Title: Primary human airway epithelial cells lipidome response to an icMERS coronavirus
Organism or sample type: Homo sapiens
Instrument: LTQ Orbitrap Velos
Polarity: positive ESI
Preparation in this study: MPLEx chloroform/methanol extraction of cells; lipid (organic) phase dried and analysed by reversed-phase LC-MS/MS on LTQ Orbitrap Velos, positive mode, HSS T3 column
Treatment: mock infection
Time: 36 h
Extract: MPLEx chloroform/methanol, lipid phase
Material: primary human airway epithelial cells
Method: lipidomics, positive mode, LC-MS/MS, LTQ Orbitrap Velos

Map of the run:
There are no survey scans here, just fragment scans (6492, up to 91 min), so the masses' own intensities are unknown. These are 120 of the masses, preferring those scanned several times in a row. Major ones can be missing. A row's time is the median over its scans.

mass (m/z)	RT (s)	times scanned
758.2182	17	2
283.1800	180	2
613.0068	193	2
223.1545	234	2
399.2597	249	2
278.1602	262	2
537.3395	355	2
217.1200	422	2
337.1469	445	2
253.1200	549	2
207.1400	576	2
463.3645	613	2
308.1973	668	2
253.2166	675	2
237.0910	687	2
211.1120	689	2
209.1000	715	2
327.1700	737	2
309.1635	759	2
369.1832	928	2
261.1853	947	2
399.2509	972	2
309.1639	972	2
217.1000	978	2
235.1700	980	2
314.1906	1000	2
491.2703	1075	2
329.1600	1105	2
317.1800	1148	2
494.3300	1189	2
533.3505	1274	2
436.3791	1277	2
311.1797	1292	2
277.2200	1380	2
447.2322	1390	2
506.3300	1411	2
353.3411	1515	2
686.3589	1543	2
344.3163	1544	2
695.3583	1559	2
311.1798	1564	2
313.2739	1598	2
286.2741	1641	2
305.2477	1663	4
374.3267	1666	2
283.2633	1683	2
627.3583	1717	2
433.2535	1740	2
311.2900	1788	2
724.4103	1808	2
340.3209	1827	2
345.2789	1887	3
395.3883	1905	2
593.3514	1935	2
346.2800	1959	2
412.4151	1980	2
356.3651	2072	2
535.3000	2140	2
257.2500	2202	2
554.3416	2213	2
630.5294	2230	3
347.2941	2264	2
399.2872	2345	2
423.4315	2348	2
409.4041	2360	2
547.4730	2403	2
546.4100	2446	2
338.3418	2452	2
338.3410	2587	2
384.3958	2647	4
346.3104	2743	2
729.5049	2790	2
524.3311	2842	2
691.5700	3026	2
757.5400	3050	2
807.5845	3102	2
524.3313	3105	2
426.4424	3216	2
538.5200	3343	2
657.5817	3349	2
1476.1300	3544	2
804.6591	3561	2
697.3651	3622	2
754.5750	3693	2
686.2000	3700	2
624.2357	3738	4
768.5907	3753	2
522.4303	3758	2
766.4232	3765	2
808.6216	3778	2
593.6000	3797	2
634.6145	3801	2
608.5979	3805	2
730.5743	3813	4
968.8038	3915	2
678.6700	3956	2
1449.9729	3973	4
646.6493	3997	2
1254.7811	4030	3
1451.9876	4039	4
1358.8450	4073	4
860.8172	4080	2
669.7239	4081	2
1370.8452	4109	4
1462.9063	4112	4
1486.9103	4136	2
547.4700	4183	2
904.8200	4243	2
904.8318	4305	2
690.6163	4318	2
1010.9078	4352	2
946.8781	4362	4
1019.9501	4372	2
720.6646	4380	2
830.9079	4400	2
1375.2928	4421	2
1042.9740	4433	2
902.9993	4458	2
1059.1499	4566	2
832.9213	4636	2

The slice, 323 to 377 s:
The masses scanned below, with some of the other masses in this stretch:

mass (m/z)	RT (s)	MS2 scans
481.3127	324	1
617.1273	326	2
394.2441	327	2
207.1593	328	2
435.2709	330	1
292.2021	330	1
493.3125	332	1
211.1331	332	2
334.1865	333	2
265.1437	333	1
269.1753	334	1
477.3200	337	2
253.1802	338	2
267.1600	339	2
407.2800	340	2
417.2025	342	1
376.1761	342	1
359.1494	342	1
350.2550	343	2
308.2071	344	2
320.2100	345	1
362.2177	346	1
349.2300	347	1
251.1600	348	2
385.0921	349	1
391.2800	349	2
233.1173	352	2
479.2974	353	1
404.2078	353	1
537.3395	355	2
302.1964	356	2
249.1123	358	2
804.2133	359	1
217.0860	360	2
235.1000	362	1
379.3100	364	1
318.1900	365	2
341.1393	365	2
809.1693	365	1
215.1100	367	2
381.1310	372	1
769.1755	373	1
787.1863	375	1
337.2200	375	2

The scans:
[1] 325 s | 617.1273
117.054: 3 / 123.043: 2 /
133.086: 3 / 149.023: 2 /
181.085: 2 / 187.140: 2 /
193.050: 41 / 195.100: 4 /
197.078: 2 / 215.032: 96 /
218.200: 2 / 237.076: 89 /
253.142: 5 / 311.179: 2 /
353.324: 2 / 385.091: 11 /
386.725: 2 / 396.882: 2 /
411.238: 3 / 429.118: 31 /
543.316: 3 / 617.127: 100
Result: Tentatively O=C(O)c1ccc(C(=O)OCCOC(=O)c2ccc(C(=O)OCCOC(=O)c3ccc(C(=O)OCCO)cc3)cc2)cc1 (C30H26O13, [M+Na]+). Estimated probability 0.67. Likely class: Carboxylic acids and derivatives.
Structure candidates for C30H26O13 [M+Na]+, most likely first: 0.67 O=C(O)c1ccc(C(=O)OCCOC(=O)c2ccc(C(=O)OCCOC(=O)c3ccc(C(=O)OCCO)cc3)cc2)cc1; 0.33 other
Assigned peaks: 193.050 C10H9O4+; 215.032 C10H8NaO4+; 237.076 C12H13O5+; 429.118 C22H21O9+; 617.127 C30H26NaO13+ precursor

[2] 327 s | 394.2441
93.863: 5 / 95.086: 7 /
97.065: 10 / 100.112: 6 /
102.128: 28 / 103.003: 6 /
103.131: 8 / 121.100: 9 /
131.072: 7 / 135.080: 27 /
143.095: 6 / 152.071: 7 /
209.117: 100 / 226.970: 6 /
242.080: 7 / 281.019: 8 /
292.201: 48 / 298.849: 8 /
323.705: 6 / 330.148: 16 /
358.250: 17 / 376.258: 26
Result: Fragments with one fitting formula: 152.071 C8H10NO2+, 103.003 C3H3O4+, 102.128 C6H16N+, 100.112 C6H14N+, 97.065 C6H9O+, 95.086 C7H11+.

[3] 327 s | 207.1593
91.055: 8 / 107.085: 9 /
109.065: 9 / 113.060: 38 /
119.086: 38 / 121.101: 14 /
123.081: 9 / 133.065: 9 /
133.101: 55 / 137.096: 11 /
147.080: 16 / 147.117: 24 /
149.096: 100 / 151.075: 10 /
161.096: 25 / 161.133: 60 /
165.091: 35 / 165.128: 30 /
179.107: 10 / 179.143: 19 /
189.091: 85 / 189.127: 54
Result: No annotation.

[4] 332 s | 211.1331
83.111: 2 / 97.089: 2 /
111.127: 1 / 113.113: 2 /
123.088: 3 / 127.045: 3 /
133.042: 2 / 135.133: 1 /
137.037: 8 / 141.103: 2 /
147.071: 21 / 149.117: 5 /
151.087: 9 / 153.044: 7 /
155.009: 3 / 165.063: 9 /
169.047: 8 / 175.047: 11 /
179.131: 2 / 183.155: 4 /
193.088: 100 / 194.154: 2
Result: Ion formula C12H19O3+; adduct and structure open. This scan alone may not settle the call. Much of the strong signal is not assigned to this ion.

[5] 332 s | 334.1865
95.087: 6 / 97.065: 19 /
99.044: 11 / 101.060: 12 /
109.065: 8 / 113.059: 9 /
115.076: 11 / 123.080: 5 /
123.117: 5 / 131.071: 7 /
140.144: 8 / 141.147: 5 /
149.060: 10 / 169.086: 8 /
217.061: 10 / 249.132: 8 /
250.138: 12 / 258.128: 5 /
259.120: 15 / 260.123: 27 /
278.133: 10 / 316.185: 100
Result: Fragments with one fitting formula: 140.144 C9H18N+, 131.071 C6H11O3+, 123.117 C9H15+, 115.076 C6H11O2+, 109.065 C7H9O+, 101.060 C5H9O2+, 97.065 C6H9O+.

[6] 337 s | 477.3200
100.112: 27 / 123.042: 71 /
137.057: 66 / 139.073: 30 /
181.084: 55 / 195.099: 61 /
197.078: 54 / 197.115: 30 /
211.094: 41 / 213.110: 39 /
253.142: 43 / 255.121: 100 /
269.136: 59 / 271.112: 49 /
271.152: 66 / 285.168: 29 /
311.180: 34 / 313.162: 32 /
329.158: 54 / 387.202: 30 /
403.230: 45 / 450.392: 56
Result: Fragments with one fitting formula: 100.112 C6H14N+.

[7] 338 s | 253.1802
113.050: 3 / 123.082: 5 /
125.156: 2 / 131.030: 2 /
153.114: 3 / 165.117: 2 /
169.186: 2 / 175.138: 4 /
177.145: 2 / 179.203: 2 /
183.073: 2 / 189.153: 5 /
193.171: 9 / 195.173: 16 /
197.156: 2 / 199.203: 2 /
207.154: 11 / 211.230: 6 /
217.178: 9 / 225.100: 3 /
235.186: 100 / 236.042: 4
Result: Ion formula C15H25O3+; adduct and structure open. This scan alone may not settle the call. Much of the strong signal is not assigned to this ion.

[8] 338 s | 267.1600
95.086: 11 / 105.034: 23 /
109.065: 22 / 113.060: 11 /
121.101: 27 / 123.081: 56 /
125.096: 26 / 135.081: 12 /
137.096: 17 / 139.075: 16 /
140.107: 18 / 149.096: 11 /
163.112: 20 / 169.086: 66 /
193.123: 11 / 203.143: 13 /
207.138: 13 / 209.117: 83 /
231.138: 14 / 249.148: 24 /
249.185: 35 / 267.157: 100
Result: Precursor loses 2 H2O to 231.138, C2H4O2 to 207.138, C6H10O4 to 121.101. Fragments with one fitting formula: 149.096 C10H13O+, 137.096 C9H13O+, 135.081 C9H11O+, 125.096 C8H13O+, 123.081 C8H11O+, 121.101 C9H13+, 113.060 C6H9O2+, 109.065 C7H9O+, 95.086 C7H11+.

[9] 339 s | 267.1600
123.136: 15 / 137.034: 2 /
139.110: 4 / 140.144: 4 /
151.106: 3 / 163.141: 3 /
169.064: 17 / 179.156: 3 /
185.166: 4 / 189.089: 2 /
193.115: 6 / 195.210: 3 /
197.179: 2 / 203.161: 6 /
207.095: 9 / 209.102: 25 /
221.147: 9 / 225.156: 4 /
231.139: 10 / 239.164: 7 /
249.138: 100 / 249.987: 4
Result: Ion formula C15H23O4+; adduct and structure open. This scan alone may not settle the call. Much of the strong signal is not assigned to this ion.

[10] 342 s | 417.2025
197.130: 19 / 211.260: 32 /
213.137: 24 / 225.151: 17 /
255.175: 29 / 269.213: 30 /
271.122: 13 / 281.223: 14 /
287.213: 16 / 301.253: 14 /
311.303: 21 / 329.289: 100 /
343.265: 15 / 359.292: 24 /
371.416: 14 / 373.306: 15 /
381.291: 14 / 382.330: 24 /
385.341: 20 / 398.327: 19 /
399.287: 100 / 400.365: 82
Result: Ion formula probably C22H29N2O6+. This ion alone may not settle the call. Much of the strong signal is not assigned to this ion.

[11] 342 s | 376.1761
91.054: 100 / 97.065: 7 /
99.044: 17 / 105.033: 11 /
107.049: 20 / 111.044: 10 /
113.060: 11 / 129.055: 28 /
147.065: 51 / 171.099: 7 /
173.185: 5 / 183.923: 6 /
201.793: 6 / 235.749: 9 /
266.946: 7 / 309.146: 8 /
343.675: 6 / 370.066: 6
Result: Ion C20H26NO6+, likely [M+NH4]+ of C20H22O6; structure open. Estimated probability 0.79.
Structure candidates for C20H22O6 [M+NH4]+, most likely first: 0.13 OCC(O)C1OC(c2ccccc2)OC2COC(c3ccccc3)OC21; 0.08 OC1COC(c2ccccc2)OC1C(O)C1COC(c2ccccc2)O1; 0.08 OCC1OC(c2ccccc2)OC2C(CO)OC(c3ccccc3)OC12; 0.07 OC(C1COC(c2ccccc2)O1)C(O)C1COC(c2ccccc2)O1; 0.05 OC1COC(c2ccccc2)OC(C2COC(c3ccccc3)O2)C1O; 0.59 other
Assigned peaks: 91.054 C7H7+; 97.065 C6H9O+; 99.044 C5H7O2+; 105.033 C7H5O+; 107.049 C7H7O+; 111.044 C6H7O2+; 113.060 C6H9O2+; 129.055 C6H9O3+; 147.065 C6H11O4+

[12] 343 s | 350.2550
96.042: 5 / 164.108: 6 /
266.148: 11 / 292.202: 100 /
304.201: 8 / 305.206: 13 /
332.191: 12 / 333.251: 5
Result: Unknown.

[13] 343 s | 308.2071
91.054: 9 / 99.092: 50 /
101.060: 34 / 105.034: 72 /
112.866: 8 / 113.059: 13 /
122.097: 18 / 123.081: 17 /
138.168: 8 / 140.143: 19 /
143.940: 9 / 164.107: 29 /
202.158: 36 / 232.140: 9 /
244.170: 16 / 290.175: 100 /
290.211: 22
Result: Fragments with one fitting formula: 140.143 C9H18N+, 101.060 C5H9O2+, 99.092 C5H11N2+, 91.054 C7H7+.

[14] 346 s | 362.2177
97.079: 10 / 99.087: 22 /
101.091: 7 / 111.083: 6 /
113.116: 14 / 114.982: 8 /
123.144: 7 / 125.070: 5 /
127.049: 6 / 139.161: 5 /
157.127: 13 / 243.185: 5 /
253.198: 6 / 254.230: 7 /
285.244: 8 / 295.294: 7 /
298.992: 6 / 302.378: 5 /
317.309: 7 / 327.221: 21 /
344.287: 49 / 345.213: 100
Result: Ion formula probably C17H32NO7+. This scan alone may not settle the call.

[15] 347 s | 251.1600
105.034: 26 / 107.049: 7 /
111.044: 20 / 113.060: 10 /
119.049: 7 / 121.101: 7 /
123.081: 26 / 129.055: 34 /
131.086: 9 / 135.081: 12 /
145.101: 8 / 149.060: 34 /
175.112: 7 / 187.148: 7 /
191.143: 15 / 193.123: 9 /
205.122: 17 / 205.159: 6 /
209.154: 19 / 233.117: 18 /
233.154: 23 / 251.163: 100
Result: Fragments with one fitting formula: 129.055 C6H9O3+, 113.060 C6H9O2+.

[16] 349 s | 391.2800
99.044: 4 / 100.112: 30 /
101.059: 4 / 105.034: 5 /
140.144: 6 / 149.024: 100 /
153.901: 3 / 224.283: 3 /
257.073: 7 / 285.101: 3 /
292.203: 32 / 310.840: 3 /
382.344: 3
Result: Fragments with one fitting formula: 140.144 C9H18N+, 100.112 C6H14N+.

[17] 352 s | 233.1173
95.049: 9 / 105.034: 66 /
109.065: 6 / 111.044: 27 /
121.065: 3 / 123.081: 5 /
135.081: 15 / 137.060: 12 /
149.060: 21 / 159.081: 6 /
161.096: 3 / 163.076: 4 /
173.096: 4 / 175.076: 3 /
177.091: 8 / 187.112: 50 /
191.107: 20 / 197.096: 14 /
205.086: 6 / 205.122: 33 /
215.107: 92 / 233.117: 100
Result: Ion formula C14H17O3+; adduct and structure open. Estimated probability 0.99.
Assigned peaks: 95.049 C6H7O+; 105.034 C7H5O+; 109.065 C7H9O+; 111.044 C6H7O2+; 123.081 C8H11O+; 135.081 C9H11O+; 137.060 C8H9O2+; 149.060 C9H9O2+; 159.081 C11H11O+; 173.096 C12H13O+; 177.091 C11H13O2+; 187.112 C13H15O+; 191.107 C12H15O2+; 197.096 C14H13O+; 205.086 C12H13O3+; 205.122 C13H17O2+; 215.107 C14H15O2+; 233.117 C14H17O3+ precursor

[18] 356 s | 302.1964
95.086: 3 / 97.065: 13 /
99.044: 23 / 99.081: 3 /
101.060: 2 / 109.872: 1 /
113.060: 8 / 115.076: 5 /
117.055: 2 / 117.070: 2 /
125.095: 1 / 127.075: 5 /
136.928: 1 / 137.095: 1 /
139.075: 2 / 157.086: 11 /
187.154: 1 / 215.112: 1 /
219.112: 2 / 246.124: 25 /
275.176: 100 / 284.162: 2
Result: Fragments with one fitting formula: 157.086 C8H13O3+, 113.060 C6H9O2+, 99.044 C5H7O2+, 97.065 C6H9O+.

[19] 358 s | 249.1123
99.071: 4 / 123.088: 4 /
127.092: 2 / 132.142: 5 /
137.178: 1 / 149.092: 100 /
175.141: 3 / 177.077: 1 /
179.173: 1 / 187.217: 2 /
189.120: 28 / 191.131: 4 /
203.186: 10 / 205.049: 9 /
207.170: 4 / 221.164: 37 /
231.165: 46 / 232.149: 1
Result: Ion formula C14H17O4+; adduct and structure open. This scan alone may not settle the call. Much of the strong signal is not assigned to this ion.

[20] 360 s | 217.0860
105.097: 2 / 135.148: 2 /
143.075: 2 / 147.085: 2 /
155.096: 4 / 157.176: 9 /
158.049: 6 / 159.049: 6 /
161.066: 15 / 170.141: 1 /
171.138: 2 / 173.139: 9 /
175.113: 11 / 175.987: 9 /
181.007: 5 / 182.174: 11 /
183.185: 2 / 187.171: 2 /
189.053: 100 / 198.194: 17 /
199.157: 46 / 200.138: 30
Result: Ion formula C13H13O3+; adduct and structure open. This scan alone may not settle the call. Much of the strong signal is not assigned to this ion.

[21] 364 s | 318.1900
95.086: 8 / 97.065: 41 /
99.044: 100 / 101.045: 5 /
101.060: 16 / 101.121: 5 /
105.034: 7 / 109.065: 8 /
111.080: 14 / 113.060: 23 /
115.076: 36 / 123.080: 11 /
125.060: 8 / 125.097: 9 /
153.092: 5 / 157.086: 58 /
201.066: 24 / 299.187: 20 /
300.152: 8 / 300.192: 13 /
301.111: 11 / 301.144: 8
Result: Ranked ion formulas (unconfirmed): C15H28NO6+, score 0.19. Fragments with one fitting formula: 157.086 C8H13O3+, 153.092 C9H13O2+, 125.097 C8H13O+, 125.060 C7H9O2+, 115.076 C6H11O2+, 101.060 C5H9O2+, 99.044 C5H7O2+, 97.065 C6H9O+, 95.086 C7H11+.

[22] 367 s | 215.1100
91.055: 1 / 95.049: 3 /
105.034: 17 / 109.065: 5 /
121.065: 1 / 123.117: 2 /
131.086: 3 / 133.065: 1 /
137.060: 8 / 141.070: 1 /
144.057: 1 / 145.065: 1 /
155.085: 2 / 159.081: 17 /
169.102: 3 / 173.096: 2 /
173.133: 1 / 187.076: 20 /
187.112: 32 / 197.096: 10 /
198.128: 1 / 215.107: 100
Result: Fragments with one fitting formula: 109.065 C7H9O+, 95.049 C6H7O+.

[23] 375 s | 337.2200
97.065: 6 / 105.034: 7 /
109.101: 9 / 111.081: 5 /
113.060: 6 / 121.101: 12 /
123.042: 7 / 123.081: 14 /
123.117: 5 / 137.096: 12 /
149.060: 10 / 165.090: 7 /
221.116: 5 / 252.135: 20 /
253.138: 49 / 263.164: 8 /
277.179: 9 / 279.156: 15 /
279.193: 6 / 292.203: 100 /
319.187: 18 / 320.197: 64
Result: Fragments with one fitting formula: 137.096 C9H13O+, 123.117 C9H15+, 123.081 C8H11O+, 121.101 C9H13+, 113.060 C6H9O2+, 111.081 C7H11O+, 109.101 C8H13+.

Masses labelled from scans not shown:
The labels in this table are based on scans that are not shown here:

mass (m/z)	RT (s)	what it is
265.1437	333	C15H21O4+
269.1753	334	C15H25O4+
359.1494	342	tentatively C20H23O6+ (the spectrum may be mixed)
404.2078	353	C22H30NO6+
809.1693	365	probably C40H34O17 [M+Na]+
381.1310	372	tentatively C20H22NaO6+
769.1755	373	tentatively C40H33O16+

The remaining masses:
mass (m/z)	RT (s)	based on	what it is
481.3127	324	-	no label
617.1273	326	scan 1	tentatively O=C(O)c1ccc(C(=O)OCCOC(=O)c2ccc(C(=O)OCCOC(=O)c3ccc(C(=O)OCCO)cc3)cc2)cc1, C30H26O13 [M+Na]+, usually a lab contaminant
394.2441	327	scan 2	no label
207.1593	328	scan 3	no label
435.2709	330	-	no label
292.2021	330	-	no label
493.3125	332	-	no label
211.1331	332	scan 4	probably C12H19O3+ (the spectrum may be mixed)
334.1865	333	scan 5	no label
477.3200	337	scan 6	no label
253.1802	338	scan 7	probably C15H25O3+ (the spectrum may be mixed)
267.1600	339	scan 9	probably C15H23O4+ (the spectrum may be mixed)
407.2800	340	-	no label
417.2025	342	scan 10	tentatively C22H29N2O6+ (the spectrum may be mixed)
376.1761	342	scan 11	probably C20H22O6 [M+NH4]+
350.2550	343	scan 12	no label
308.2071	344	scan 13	no label
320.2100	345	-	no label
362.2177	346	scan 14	tentatively C17H32NO7+
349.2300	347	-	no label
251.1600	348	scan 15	no label
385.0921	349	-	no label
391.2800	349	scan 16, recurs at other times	no label (perhaps background, or a peak's tail)
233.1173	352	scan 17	C14H17O3+
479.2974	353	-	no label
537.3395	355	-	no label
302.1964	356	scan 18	no label
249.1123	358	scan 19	probably C14H17O4+ (the spectrum may be mixed)
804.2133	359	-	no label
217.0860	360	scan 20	probably C13H13O3+ (the spectrum may be mixed)
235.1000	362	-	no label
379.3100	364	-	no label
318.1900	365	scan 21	no label
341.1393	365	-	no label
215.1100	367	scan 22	no label
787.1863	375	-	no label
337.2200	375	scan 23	no label